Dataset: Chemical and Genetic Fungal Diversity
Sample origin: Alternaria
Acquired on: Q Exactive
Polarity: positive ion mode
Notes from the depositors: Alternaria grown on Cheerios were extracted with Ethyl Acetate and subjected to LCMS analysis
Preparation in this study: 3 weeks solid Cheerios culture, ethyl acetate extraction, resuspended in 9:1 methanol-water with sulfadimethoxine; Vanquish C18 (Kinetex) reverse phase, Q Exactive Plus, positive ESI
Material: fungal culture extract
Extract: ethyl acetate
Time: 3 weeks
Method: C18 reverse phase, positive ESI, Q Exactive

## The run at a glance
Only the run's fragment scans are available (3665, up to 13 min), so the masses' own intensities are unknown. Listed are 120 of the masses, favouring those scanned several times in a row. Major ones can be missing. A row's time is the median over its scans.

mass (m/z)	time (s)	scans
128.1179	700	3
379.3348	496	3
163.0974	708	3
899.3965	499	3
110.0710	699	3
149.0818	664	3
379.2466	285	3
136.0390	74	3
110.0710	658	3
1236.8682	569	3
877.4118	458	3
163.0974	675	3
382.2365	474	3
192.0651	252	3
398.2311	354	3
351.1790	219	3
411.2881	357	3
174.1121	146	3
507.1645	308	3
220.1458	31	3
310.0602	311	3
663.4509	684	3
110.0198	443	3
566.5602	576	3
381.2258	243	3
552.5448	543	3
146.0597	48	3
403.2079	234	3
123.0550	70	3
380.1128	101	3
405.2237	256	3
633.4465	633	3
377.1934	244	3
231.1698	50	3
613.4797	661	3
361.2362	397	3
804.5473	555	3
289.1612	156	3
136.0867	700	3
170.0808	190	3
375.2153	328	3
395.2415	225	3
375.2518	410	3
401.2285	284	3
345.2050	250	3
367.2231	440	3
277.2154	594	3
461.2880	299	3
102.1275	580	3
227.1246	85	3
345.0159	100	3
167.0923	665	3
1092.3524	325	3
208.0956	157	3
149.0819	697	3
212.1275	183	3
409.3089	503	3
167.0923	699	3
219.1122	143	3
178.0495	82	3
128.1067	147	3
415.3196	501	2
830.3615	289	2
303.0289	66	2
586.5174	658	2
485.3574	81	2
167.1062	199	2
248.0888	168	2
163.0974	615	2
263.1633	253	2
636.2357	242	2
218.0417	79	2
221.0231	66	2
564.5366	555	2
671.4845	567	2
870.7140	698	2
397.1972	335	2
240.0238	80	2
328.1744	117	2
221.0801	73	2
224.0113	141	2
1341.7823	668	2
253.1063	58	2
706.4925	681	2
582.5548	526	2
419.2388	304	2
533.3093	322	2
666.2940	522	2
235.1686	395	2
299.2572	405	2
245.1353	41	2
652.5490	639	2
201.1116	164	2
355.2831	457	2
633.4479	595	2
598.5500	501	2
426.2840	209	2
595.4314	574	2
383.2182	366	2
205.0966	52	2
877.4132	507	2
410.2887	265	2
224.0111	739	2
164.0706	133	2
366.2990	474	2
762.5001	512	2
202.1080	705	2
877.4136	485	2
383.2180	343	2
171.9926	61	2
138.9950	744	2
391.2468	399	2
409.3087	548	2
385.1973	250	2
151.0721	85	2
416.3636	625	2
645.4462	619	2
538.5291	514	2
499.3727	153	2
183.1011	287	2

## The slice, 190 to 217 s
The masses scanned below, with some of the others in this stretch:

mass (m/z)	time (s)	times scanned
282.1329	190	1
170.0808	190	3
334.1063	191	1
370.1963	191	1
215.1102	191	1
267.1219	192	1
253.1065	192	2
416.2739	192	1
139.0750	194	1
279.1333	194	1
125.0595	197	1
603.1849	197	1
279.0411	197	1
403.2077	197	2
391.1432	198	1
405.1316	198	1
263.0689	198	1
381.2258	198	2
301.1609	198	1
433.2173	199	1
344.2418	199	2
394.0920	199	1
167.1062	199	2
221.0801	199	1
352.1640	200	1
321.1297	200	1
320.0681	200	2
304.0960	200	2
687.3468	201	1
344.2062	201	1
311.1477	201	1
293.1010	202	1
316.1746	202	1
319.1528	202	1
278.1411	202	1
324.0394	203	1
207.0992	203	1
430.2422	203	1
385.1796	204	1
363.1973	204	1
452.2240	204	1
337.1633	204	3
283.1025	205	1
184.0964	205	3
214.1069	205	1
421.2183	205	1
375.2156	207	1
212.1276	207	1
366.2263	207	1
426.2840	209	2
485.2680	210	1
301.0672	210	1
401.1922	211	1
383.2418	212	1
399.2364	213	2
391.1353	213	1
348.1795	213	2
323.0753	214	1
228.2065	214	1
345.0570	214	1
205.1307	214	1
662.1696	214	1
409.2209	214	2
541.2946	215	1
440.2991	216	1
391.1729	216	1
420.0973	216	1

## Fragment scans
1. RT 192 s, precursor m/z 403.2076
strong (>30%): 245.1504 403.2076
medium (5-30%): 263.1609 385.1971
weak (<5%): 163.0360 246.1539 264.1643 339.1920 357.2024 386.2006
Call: C21H32NaO6+; most likely C21H32O6 as [M+Na]+. No structure assigned.
Peaks: 163.0360: C7H8NaO3+ | 245.1504: C14H22NaO2+ (C7H10O4 lost) | 263.1609: C14H24NaO3+ (C7H8O3 lost) | 339.1920: C20H28NaO3+ (CH2O2 + H2O lost) | 385.1971: C21H30NaO5+ (H2O lost) | 403.2076: C21H32NaO6+ (precursor)

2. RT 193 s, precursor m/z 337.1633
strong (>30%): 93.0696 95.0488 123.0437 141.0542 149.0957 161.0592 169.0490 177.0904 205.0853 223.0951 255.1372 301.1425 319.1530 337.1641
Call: Composition C18H25O6+; not identified further.
Peaks: 93.0696: C7H9+ | 95.0488: C6H7O+ | 123.0437: C7H7O2+ | 141.0542: C7H9O3+ (C11H16O3 lost) | 149.0957: C10H13O+ (C8H12O5 lost) | 161.0592: C10H9O2+ (C8H16O4 lost) | 169.0490: C8H9O4+ (C10H16O2 lost) | 177.0904: C11H13O2+ (C7H12O4 lost) | 205.0853: C12H13O3+ (C6H12O3 lost) | 223.0951: C12H15O4+ (C6H10O2 lost) | 255.1372: C17H19O2+ | 301.1425: C18H21O4+ (2 H2O lost) | 319.1530: C18H23O5+ (H2O lost) | 337.1641: C18H25O6+ (precursor)

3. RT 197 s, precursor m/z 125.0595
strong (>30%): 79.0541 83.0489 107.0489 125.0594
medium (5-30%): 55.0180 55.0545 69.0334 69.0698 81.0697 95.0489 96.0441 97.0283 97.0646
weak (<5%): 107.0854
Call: C7H9O2+; most likely C7H8O2 as [M+H]+. No structure assigned.
Peaks: 55.0180: C3H3O+ (C4H6O lost) | 55.0545: C4H7+ (C3H2O2 lost) | 69.0334: C4H5O+ (C3H4O lost) | 69.0698: C5H9+ (C2O2 lost) | 79.0541: C6H7+ (CH2O2 lost) | 81.0697: C6H9+ (CO2 lost) | 83.0489: C5H7O+ (C2H2O lost) | 95.0489: C6H7O+ (CH2O lost) | 97.0283: C5H5O2+ (C2H4 lost) | 97.0646: C6H9O+ (CO lost) | 107.0489: C7H7O+ (H2O lost) | 125.0594: C7H9O2+ (precursor)

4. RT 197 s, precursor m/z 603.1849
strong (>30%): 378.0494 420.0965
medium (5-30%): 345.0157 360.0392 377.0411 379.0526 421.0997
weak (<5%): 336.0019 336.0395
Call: Ranked ion formulas (unconfirmed): C31H33ClN2NaO7+, score 0.14.

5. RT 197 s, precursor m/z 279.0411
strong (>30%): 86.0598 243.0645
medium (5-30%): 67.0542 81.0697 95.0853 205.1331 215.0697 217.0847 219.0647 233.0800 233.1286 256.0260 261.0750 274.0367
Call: Losses from the precursor: HCl to 243.0645. Fragments with one fitting formula: 81.0697 C6H9+, 67.0542 C5H7+.

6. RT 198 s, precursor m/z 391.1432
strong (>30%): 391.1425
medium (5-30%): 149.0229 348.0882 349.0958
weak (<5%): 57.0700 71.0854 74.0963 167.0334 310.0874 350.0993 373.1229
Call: Losses from the precursor: C3H6 to 349.0958. Fragments with one fitting formula: 74.0963 C4H12N+, 71.0854 C5H11+, 57.0700 C4H9+.

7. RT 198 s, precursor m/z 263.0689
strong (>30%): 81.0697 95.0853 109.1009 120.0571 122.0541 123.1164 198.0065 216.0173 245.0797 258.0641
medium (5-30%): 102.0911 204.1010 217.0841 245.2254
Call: Ion formula probably C9H15N2O5S+. The call may need more than this one scan.

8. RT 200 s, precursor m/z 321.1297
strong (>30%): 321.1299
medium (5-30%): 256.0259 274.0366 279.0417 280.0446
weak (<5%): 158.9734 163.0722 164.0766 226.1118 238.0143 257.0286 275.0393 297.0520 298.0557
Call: Ion formula probably C15H22NaO6+. Another ion of the same compound would help confirm this.

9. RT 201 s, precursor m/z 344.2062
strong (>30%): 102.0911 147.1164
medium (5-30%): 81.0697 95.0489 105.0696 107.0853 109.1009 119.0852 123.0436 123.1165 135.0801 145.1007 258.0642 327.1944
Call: Ion formula probably C17H30NO6+.
Peaks: 81.0697: C6H9+ | 95.0489: C6H7O+ | 105.0696: C8H9+ | 107.0853: C8H11+ | 109.1009: C8H13+ | 119.0852: C9H11+ | 123.0436: C7H7O2+ | 123.1165: C9H15+ | 135.0801: C9H11O+ | 145.1007: C11H13+ | 147.1164: C11H15+ (C6H15NO6 lost)

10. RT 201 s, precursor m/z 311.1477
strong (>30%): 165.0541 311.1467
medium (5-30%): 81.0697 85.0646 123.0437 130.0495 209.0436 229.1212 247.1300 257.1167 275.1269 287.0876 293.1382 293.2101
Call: C16H23O6+; most likely C16H22O6 as [M+H]+. No structure assigned.
Peaks: 81.0697: C6H9+ | 85.0646: C5H9O+ | 123.0437: C7H7O2+ (C9H16O4 lost) | 165.0541: C9H9O3+ (C7H14O3 lost) | 209.0436: C10H9O5+ (C6H14O lost) | 229.1212: C15H17O2+ | 257.1167: C16H17O3+ (3 H2O lost) | 275.1269: C16H19O4+ (2 H2O lost) | 293.1382: C16H21O5+ (H2O lost) | 311.1467: C16H23O6+ (precursor)

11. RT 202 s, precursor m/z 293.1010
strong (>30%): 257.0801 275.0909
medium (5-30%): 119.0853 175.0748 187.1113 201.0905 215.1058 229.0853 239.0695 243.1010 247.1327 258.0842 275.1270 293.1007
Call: C15H16O6, [M+H]+: Altenuene or an isomer (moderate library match). COc1cc(O)c2c(c1)C1=CC(O)C(O)CC1(C)OC2=O. Class: Benzopyrans.
Peaks: 201.0905: C13H13O2+ (C2H4O4 lost) | 229.0853: C14H13O3+ (CH2O2 + H2O lost) | 239.0695: C15H11O3+ (3 H2O lost) | 257.0801: C15H13O4+ (2 H2O lost) | 275.0909: C15H15O5+ (H2O lost) | 293.1007: C15H17O6+ (precursor)

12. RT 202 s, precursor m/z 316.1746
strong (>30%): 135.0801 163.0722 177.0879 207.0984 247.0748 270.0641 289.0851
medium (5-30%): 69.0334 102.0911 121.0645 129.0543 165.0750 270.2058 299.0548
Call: Ion formula probably C15H26NO6+. This scan alone may not settle the call. Much of the strong signal is not assigned to this ion.

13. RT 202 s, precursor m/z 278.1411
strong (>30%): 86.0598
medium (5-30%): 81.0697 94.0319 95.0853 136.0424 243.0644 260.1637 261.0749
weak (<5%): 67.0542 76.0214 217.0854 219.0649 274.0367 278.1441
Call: Ranked ion formulas (unconfirmed): C12H24NO4S+, score 0.67. The first would be C12H23NO4S as [M+H]+. If C12H24NO4S+: peaks explained: 136.0424 C4H10NO2S+, 95.0853 C7H11+, 94.0319 C2H8NOS+, 86.0598 C4H8NO+, 81.0697 C6H9+, 76.0214 C2H6NS+, 67.0542 C5H7+.

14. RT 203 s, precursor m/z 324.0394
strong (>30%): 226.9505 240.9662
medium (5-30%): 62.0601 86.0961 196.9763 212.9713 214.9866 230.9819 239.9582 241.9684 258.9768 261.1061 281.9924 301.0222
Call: Fragments with one fitting formula: 86.0961 C5H12N+, 62.0601 C2H8NO+. Ranked ion formulas (unconfirmed): C12H16Cl2NO5+, score 0.14.

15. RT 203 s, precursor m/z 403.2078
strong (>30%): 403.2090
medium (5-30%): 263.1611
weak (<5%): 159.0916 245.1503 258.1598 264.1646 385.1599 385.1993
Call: C21H32NaO6+; most likely C21H32O6 as [M+Na]+. No structure assigned.
Peaks: 245.1503: C14H22NaO2+ (C7H10O4 lost) | 263.1611: C14H24NaO3+ (C7H8O3 lost) | 403.2090: C21H32NaO6+ (precursor)

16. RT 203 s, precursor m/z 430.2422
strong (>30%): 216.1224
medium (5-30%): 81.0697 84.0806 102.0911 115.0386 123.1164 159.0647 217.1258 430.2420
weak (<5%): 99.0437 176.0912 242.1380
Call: Composition C21H36NO8+; not identified further. Likely class: Carboxylic acids and derivatives.
Peaks: 81.0697: C6H9+ | 84.0806: C5H10N+ | 102.0911: C5H12NO+ | 115.0386: C5H7O3+ | 123.1164: C9H15+ | 159.0647: C7H11O4+ | 176.0912: C7H14NO4+ | 216.1224: C10H18NO4+ | 242.1380: C12H20NO4+ (C9H16O4 lost) | 430.2420: C21H36NO8+ (precursor)

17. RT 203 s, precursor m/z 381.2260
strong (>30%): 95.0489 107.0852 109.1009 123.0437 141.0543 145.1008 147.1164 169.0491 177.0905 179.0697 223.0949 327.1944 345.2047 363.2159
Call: Elutes with scan 1, and the two masses fit one molecule, C21H32O6, as [M+Na]+ there and [M+H]+ here. The ion is then C21H33O6+.
Peaks: 95.0489: C6H7O+ | 107.0852: C8H11+ | 109.1009: C8H13+ | 123.0437: C7H7O2+ | 141.0543: C7H9O3+ | 145.1008: C11H13+ | 147.1164: C11H15+ | 169.0491: C8H9O4+ | 177.0905: C11H13O2+ | 179.0697: C10H11O3+ | 223.0949: C12H15O4+ (C9H18O2 lost) | 327.1944: C21H27O3+ (3 H2O lost) | 345.2047: C21H29O4+ (2 H2O lost) | 363.2159: C21H31O5+ (H2O lost)

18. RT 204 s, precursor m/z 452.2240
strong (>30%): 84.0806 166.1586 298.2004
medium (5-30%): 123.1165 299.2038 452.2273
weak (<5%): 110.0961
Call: Tentatively COC(=O)CCC(=O)OCCN1C(C)(C)CC(OC(=O)CCC(=O)OC)CC1(C)C (C21H35NO8, [M+Na]+).
Chance of each structure for C21H35NO8 [M+Na]+: COC(=O)CCC(=O)OCCN1C(C)(C)CC(OC(=O)CCC(=O)OC)CC1(C)C: 0.52 | not listed: 0.48
Peaks: 84.0806: C5H10N+ | 110.0961: C7H12N+ | 123.1165: C9H15+ | 166.1586: C11H20N+ | 298.2004: C16H28NO4+ (C5H7NaO4 lost) | 452.2273: C21H35NNaO8+ (precursor)

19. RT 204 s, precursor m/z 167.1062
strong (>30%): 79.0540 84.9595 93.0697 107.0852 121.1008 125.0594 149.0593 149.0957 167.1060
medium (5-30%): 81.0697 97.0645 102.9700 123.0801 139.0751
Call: C10H15O2+; most likely C10H14O2 as [M+H]+. No structure assigned.
Chance of each structure for C10H14O2 [M+H]+: Perillic acid, C=C(C)C1CC=C(C(=O)O)CC1: 0.20 | myrtenic acid, CC1(C)C2CC=C(C(=O)O)C1C2: 0.06 | not listed: 0.74
Peaks: 79.0540: C6H7+ (C4H8O2 lost) | 81.0697: C6H9+ (C4H6O2 lost) | 93.0697: C7H9+ (C3H6O2 lost) | 97.0645: C6H9O+ (C4H6O lost) | 107.0852: C8H11+ (C2H4O2 lost) | 123.0801: C8H11O+ (C2H4O lost) | 125.0594: C7H9O2+ (C3H6 lost) | 139.0751: C8H11O2+ (C2H4 lost) | 149.0957: C10H13O+ (H2O lost) | 167.1060: C10H15O2+ (precursor)

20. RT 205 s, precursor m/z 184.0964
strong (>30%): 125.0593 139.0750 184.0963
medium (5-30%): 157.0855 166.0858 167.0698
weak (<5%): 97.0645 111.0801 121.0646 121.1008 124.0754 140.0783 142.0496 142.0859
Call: C9H14NO3+; most likely C9H13NO3 as [M+H]+. No structure assigned.
Chance of each structure for C9H13NO3 [M+H]+: 3-Aipta, CC(=O)C1=C(O)C(C(C)C)NC1=O: 0.15 | not listed: 0.85
Peaks: 97.0645: C6H9O+ (C3H5NO2 lost) | 111.0801: C7H11O+ (C2H3NO2 lost) | 121.0646: C8H9O+ (CH5NO2 lost) | 124.0754: C7H10NO+ (C2H4O2 lost) | 125.0593: C7H9O2+ (C2H5NO lost) | 139.0750: C8H11O2+ (CH3NO lost) | 142.0496: C6H8NO3+ (C3H6 lost) | 142.0859: C7H12NO2+ (C2H2O lost) | 157.0855: C8H13O3+ (HCN lost) | 166.0858: C9H12NO2+ (H2O lost) | 167.0698: C9H11O3+ (NH3 lost) | 184.0963: C9H14NO3+ (precursor)

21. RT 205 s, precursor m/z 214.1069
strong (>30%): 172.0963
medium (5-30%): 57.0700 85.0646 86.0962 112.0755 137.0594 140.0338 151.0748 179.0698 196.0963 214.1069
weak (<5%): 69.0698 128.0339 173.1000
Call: C10H16NO4+; most likely C10H15NO4 as [M+H]+. No structure assigned.
Peaks: 57.0700: C4H9+ (C6H7NO4 lost) | 69.0698: C5H9+ (C5H7NO4 lost) | 85.0646: C5H9O+ (C5H7NO3 lost) | 86.0962: C5H12N+ (C5H4O4 lost) | 112.0755: C6H10NO+ (C4H6O3 lost) | 128.0339: C5H6NO3+ (C5H10O lost) | 137.0594: C8H9O2+ (C2H7NO2 lost) | 140.0338: C6H6NO3+ (C4H10O lost) | 151.0748: C9H11O2+ (CH5NO2 lost) | 172.0963: C8H14NO3+ (C2H2O lost) | 179.0698: C10H11O3+ (H2O + NH3 lost) | 196.0963: C10H14NO3+ (H2O lost) | 214.1069: C10H16NO4+ (precursor)

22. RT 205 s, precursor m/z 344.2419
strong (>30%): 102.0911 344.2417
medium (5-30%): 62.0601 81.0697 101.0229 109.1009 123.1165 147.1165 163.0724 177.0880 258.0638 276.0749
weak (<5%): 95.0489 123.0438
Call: C18H34NO5+; most likely C18H33NO5 as [M+H]+. No structure assigned. Likely class: Fatty Acyls.
Chance of each structure for C18H33NO5 [M+H]+: CCCOC(=O)CCC(=O)OC1CC(C)(C)N(CCO)C(C)(C)C1 (in silico): 0.07 | CC(C)OC(=O)CCC(=O)OC1CC(C)(C)N(CCO)C(C)(C)C1 (in silico): 0.04 | not listed: 0.89
Peaks: 62.0601: C2H8NO+ | 81.0697: C6H9+ | 95.0489: C6H7O+ | 101.0229: C4H5O3+ | 102.0911: C5H12NO+ | 109.1009: C8H13+ | 123.0438: C7H7O2+ | 123.1165: C9H15+ | 147.1165: C11H15+ | 344.2417: C18H34NO5+ (precursor)

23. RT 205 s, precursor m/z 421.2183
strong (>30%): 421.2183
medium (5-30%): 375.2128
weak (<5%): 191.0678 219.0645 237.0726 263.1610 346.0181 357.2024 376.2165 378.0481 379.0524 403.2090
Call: C21H34NaO7+; most likely C21H34O7 as [M+Na]+. No structure assigned.
Peaks: 191.0678: C9H12NaO3+ | 237.0726: C10H14NaO5+ (C11H20O2 lost) | 263.1610: C14H24NaO3+ (C7H10O4 lost) | 357.2024: C20H30NaO4+ (CH2O2 + H2O lost) | 375.2128: C20H32NaO5+ (CH2O2 lost) | 403.2090: C21H32NaO6+ (H2O lost) | 421.2183: C21H34NaO7+ (precursor)

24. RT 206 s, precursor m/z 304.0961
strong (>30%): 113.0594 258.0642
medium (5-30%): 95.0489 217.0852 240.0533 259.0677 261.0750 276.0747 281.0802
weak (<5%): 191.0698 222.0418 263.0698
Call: Fragments with one fitting formula: 113.0594 C6H9O2+, 95.0489 C6H7O+.

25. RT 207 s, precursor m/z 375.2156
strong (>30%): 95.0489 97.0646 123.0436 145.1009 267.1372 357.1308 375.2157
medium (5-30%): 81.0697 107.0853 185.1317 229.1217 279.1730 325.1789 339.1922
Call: Composition C22H31O5+; not identified further. Likely class: Prenol lipids.
Peaks: 81.0697: C6H9+ | 95.0489: C6H7O+ | 97.0646: C6H9O+ | 107.0853: C8H11+ | 123.0436: C7H7O2+ | 145.1009: C11H13+ | 185.1317: C14H17+ (C8H14O5 lost) | 229.1217: C15H17O2+ (C7H14O3 lost) | 279.1730: C20H23O+ | 325.1789: C21H25O3+ | 375.2157: C22H31O5+ (precursor)

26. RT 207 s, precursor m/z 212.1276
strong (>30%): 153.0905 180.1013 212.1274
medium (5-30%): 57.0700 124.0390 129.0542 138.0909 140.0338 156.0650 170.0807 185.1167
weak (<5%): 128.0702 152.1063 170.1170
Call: C11H18NO3+; most likely C11H17NO3 as [M+H]+. No structure assigned.
Peaks: 57.0700: C4H9+ (C7H9NO3 lost) | 124.0390: C6H6NO2+ (C5H12O lost) | 128.0702: C6H10NO2+ (C5H8O lost) | 129.0542: C6H9O3+ (C5H9N lost) | 138.0909: C8H12NO+ (C3H6O2 lost) | 140.0338: C6H6NO3+ (C5H12 lost) | 152.1063: C9H14NO+ (C2H4O2 lost) | 153.0905: C9H13O2+ (C2H5NO lost) | 156.0650: C7H10NO3+ (C4H8 lost) | 170.0807: C8H12NO3+ (C3H6 lost) | 170.1170: C9H16NO2+ (C2H2O lost) | 180.1013: C10H14NO2+ (CH4O lost) | 185.1167: C10H17O3+ (HCN lost) | 212.1274: C11H18NO3+ (precursor)

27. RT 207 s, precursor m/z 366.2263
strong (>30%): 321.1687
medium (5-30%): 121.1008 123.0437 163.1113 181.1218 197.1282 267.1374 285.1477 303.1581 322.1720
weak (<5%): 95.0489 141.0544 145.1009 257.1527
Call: C20H32NO5+; most likely C20H28O5 as [M+NH4]+. No structure assigned.
Peaks: 95.0489: C6H7O+ | 123.0437: C7H7O2+ | 141.0544: C7H9O3+ | 145.1009: C11H13+ | 163.1113: C11H15O+ | 181.1218: C11H17O2+ (C9H15NO3 lost) | 257.1527: C17H21O2+ | 267.1374: C18H19O2+ | 285.1477: C18H21O3+ | 303.1581: C18H23O4+ | 321.1687: C18H25O5+ (C2H7N lost)

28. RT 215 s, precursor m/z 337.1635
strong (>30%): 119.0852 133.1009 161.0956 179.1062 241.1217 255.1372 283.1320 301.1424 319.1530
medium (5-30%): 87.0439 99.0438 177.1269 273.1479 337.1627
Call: C18H25O6+; most likely C18H24O6 as [M+H]+. No structure assigned.
Peaks: 87.0439: C4H7O2+ | 99.0438: C5H7O2+ | 119.0852: C9H11+ | 133.1009: C10H13+ | 161.0956: C11H13O+ (C7H12O5 lost) | 177.1269: C12H17O+ (C6H8O5 lost) | 179.1062: C11H15O2+ (C7H10O4 lost) | 241.1217: C16H17O2+ | 255.1372: C17H19O2+ | 273.1479: C17H21O3+ (CH2O2 + H2O lost) | 283.1320: C18H19O3+ (3 H2O lost) | 301.1424: C18H21O4+ (2 H2O lost) | 319.1530: C18H23O5+ (H2O lost) | 337.1627: C18H25O6+ (precursor)

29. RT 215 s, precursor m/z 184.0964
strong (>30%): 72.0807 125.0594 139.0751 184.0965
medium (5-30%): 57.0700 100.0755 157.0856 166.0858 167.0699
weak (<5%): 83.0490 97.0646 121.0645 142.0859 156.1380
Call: C9H14NO3+; most likely C9H13NO3 as [M+H]+. No structure assigned.
Chance of each structure for C9H13NO3 [M+H]+: 3-Aipta, CC(=O)C1=C(O)C(C(C)C)NC1=O: 0.25 | 5-ethyl-3-(1-hydroxyethylidene)piperidine-2,4-dione, CCC1CNC(=O)C(=C(C)O)C1=O: 0.09 | not listed: 0.66
Peaks: 57.0700: C4H9+ (C5H5NO3 lost) | 72.0807: C4H10N+ (C5H4O3 lost) | 83.0490: C5H7O+ (C4H7NO2 lost) | 97.0646: C6H9O+ (C3H5NO2 lost) | 100.0755: C5H10NO+ (C4H4O2 lost) | 121.0645: C8H9O+ (CH5NO2 lost) | 125.0594: C7H9O2+ (C2H5NO lost) | 139.0751: C8H11O2+ (CH3NO lost) | 142.0859: C7H12NO2+ (C2H2O lost) | 157.0856: C8H13O3+ (HCN lost) | 166.0858: C9H12NO2+ (H2O lost) | 167.0699: C9H11O3+ (NH3 lost) | 184.0965: C9H14NO3+ (precursor)

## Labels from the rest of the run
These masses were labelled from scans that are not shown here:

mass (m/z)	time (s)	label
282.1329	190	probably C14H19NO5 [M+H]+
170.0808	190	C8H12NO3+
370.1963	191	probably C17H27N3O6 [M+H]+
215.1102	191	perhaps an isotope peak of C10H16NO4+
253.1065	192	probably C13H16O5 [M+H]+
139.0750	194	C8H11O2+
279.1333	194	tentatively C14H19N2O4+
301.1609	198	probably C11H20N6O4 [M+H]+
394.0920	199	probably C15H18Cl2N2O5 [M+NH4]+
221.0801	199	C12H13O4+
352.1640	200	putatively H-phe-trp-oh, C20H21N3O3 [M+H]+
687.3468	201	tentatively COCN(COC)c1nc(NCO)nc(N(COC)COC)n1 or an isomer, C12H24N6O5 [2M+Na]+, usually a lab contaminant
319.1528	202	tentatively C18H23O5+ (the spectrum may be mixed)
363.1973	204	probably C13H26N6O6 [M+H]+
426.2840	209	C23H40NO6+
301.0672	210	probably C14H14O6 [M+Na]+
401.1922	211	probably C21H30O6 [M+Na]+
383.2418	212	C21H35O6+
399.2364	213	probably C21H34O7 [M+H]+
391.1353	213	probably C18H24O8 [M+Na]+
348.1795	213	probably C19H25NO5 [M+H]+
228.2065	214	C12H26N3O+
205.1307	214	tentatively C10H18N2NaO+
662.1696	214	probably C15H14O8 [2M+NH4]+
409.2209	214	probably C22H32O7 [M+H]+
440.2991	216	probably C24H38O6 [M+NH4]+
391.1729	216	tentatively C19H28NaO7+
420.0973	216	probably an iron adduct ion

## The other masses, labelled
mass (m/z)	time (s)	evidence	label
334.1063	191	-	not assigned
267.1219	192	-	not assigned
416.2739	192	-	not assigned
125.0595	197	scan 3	probably C7H8O2 [M+H]+
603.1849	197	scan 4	not assigned
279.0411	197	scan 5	not assigned
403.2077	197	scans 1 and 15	probably C21H32O6 [M+Na]+
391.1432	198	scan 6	not assigned
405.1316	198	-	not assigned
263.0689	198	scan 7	tentatively C9H15N2O5S+
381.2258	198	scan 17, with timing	probably [M+H]+ of the molecule that gives 403.2077 (C21H32O6)
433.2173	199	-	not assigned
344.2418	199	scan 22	probably C18H33NO5 [M+H]+
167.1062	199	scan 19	probably C10H14O2 [M+H]+
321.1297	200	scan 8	tentatively C15H22NaO6+
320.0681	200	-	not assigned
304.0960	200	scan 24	not assigned
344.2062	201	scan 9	tentatively C17H30NO6+
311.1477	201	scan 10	probably C16H22O6 [M+H]+
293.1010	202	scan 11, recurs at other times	tentatively Altenuene or an isomer, C15H16O6 [M+H]+ (perhaps background, or a peak's tail)
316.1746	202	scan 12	tentatively C15H26NO6+ (the spectrum may be mixed)
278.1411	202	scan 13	not assigned
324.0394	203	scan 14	not assigned
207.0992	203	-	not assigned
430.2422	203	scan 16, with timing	probably [M+H]+ of the molecule that gives 452.2240 (C21H35NO8), usually a lab contaminant
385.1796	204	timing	probably [M+Na]+ of the molecule that gives 363.1973 (C13H26N6O6)
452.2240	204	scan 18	tentatively COC(=O)CCC(=O)OCCN1C(C)(C)CC(OC(=O)CCC(=O)OC)CC1(C)C, C21H35NO8 [M+Na]+, usually a lab contaminant
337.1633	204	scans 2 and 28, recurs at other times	probably C18H24O6 [M+H]+ (perhaps background, or a peak's tail)
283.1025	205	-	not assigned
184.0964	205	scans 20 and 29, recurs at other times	probably C9H13NO3 [M+H]+ (perhaps background, or a peak's tail)
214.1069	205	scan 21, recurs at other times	probably C10H15NO4 [M+H]+ (perhaps background, or a peak's tail)
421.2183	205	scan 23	probably C21H34O7 [M+Na]+
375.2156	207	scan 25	C22H31O5+
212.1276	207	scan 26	probably C11H17NO3 [M+H]+
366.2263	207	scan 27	probably C20H28O5 [M+NH4]+
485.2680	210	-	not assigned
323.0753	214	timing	probably [M+H]+ of the molecule that gives 662.1696 (C15H14O8)
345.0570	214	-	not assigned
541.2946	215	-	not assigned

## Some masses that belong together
- At 197 s, 2 masses probably come from one molecule, C21H32O6: 403.2077 [M+Na]+ and 381.2258 [M+H]+.
- At 204 s, 2 masses probably come from one molecule, C13H26N6O6: 363.1973 [M+H]+ and 385.1796 [M+Na]+.
- At 204 s, 2 masses probably come from one molecule, tentatively COC(=O)CCC(=O)OCCN1C(C)(C)CC(OC(=O)CCC(=O)OC)CC1(C)C (C21H35NO8), usually a lab contaminant: 452.2240 [M+Na]+ and 430.2422 [M+H]+.
- At 214 s, 2 masses probably come from one molecule, C15H14O8: 662.1696 [2M+NH4]+ and 323.0753 [M+H]+.